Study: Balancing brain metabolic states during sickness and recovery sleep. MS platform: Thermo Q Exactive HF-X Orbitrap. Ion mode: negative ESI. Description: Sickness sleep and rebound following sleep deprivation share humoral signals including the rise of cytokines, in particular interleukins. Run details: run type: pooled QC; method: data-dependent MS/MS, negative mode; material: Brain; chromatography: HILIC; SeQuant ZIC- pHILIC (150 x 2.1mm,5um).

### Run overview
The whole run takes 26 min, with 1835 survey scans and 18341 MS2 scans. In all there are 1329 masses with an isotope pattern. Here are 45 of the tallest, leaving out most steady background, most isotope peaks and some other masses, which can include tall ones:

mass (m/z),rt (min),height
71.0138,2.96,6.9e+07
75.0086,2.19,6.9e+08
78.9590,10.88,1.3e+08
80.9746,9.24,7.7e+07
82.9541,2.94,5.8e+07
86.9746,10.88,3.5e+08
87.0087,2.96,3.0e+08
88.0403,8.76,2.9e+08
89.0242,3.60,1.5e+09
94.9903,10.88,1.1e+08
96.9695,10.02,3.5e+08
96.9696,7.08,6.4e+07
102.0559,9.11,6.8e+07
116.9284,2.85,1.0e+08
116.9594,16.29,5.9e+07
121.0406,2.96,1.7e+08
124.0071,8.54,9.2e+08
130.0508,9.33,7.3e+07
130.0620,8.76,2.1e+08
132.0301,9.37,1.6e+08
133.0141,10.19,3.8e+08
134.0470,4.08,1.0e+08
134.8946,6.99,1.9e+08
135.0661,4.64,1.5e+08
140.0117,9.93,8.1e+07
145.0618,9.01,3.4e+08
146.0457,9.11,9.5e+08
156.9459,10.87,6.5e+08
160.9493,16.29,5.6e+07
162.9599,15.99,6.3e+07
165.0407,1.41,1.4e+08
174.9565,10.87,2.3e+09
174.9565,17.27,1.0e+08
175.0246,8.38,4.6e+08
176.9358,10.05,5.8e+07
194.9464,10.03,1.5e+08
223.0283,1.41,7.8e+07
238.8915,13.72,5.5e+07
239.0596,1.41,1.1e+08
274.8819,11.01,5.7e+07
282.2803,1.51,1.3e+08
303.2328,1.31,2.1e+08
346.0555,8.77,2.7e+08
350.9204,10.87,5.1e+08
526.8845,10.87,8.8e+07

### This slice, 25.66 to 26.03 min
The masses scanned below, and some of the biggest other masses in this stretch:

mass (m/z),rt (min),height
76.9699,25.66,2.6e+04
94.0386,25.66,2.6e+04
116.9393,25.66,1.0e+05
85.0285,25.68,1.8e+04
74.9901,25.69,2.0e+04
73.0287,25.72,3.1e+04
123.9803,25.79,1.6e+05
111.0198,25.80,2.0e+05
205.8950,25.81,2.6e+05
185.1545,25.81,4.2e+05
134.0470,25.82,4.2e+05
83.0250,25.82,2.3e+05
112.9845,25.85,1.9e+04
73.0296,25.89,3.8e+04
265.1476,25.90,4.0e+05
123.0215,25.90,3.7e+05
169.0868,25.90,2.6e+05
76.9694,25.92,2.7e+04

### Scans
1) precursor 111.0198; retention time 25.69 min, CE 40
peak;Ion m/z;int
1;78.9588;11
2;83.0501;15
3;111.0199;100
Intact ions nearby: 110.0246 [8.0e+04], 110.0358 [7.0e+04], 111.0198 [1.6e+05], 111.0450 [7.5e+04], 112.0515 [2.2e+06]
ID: Tentative composition C4H3N2O2-. The spectrum may be mixed.

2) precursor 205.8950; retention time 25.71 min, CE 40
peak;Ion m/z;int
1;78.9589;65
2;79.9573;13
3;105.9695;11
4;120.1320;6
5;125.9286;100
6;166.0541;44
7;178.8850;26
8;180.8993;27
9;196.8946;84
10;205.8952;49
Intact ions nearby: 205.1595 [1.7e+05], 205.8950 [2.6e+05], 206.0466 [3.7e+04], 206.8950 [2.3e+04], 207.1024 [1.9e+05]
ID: Likely inorganic or metal-containing ion. Confidence 0.80.

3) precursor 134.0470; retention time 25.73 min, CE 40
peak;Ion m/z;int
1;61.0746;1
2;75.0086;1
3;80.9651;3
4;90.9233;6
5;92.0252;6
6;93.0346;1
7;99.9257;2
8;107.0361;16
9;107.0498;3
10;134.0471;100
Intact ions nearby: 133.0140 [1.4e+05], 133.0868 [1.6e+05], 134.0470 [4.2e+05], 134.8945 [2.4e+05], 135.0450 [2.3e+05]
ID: Precursor loses HCN to 107.0361. By mass alone: 107.0361 C4H3N4-, 93.0346 C6H5O-, 92.0252 C4H2N3-, 75.0086 C2H3O3-. Formula: undetermined. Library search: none.

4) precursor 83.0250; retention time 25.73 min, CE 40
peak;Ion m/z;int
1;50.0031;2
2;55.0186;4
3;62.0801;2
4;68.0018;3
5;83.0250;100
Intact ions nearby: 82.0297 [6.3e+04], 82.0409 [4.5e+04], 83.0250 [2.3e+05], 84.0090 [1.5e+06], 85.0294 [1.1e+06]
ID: Ion C3H3N2O-, likely [M-H]- of C3H4N2O; structure open.

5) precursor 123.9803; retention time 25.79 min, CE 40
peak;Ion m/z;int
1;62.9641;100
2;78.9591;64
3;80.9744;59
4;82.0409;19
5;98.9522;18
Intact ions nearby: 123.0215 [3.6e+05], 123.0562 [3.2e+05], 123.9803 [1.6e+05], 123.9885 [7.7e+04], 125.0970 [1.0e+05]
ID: Ion CH3NO4P-, likely [M-H]- of CH4NO4P; structure open. Confidence 0.96.
Peak formulas, by exact mass:
  m/z 78.9591 O3P- (loss of CH3NO)
  m/z 80.9744 H2O3P- (loss of HNCO)
Structure candidates for CH4NO4P [M-H]-, most likely first:
  carbamoylphosphonic acid, NC(=O)P(=O)(O)O 46%
  other 54%

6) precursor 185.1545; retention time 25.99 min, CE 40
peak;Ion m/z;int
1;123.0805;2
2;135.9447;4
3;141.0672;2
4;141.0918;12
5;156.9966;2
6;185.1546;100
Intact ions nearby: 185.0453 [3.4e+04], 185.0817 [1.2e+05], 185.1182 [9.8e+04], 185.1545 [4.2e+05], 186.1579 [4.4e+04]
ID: Ion C11H21O2-, likely [M-H]- of C11H22O2; structure open. Confidence 0.98. Likely class: Fatty Acyls.
Peak formulas, by exact mass:
  m/z 123.0805 C8H11O-
  m/z 141.0918 C8H13O2- (loss of C3H8)
  m/z 185.1546 C11H21O2- (precursor)

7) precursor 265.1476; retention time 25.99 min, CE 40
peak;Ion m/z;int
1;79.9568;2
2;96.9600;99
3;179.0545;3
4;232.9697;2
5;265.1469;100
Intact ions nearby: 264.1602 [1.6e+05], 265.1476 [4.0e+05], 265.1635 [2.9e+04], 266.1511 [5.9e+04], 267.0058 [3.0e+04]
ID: Ion C12H25O4S-, likely [M-H]- of C12H26O4S; structure open. Confidence 0.90. Likely class: Organic sulfuric acids and derivatives.
Peak formulas, by exact mass:
  m/z 96.9600 HO4S-
  m/z 265.1469 C12H25O4S- (precursor)

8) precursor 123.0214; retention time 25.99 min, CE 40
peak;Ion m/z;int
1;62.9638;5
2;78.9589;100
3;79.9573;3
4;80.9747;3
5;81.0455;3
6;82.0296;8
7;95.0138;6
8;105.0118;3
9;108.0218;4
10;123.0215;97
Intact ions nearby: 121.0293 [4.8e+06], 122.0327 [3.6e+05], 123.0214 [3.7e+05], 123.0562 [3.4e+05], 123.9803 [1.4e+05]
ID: Ion C3H8O3P-, likely [M-H]- of C3H9O3P; structure open. Confidence 0.97. Likely class: Organic phosphonic acids and derivatives.
Peak formulas, by exact mass:
  m/z 78.9589 O3P- (loss of C3H8)
  m/z 123.0215 C3H8O3P- (precursor)
Structure candidates for C3H9O3P [M-H]-, most likely first:
  propylphosphonic acid, CCCP(=O)(O)O 28%
  propan-2-ylphosphonic acid, CC(C)P(=O)(O)O 9%
  other 63%

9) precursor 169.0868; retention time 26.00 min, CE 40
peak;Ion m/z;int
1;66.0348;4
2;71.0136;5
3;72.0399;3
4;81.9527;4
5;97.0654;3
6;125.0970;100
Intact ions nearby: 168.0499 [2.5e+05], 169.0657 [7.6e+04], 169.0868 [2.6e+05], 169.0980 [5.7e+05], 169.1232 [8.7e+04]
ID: Ion C9H13O3-, likely [M-H]- of C9H14O3; structure open. Confidence 0.97.
Peak formulas, by exact mass:
  m/z 71.0136 C3H3O2- (loss of C6H10O)
  m/z 125.0970 C8H13O- (loss of CO2)
Structure candidates for C9H14O3 [M-H]-, most likely first:
  CC(=O)C1CC(C(=O)O)C1(C)C 7%
  2,2-dimethyl-4-oxocyclohexane-1-carboxylic acid, CC1(C)CC(=O)CCC1C(=O)O 7%
  3,3-dimethyl-4-oxocyclohexane-1-carboxylic acid, CC1(C)CC(C(=O)O)CCC1=O 5%
  2,2-dimethyl-5-oxocyclohexane-1-carboxylic acid, CC1(C)CCC(=O)CC1C(=O)O 4%
  1-methyl-2-oxabicyclo[2.2.2]octane-3-carboxylic acid, CC12CCC(CC1)C(C(=O)O)O2 3%
  other 74%

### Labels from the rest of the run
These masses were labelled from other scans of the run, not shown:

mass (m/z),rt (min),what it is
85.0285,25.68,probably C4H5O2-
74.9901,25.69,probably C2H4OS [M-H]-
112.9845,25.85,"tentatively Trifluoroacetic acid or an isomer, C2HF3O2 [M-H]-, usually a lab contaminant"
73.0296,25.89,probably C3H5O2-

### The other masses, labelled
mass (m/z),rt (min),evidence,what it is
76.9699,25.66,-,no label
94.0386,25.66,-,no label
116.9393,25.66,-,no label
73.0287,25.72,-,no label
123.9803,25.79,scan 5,probably CH4NO4P [M-H]-
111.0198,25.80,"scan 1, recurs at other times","tentatively C4H3N2O2- (the spectrum may be mixed) (perhaps background, or a peak's tail)"
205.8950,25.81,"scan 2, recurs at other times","probably an inorganic or metal-containing ion (perhaps background, or a peak's tail)"
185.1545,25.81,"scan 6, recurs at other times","probably C11H22O2 [M-H]- (perhaps background, or a peak's tail)"
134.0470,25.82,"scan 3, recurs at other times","no label (perhaps background, or a peak's tail)"
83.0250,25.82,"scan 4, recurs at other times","probably C3H4N2O [M-H]- (perhaps background, or a peak's tail)"
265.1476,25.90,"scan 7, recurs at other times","probably C12H26O4S [M-H]- (perhaps background, or a peak's tail)"
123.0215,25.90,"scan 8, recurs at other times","probably C3H9O3P [M-H]- (perhaps background, or a peak's tail)"
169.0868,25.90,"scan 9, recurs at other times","probably C9H14O3 [M-H]- (perhaps background, or a peak's tail)"
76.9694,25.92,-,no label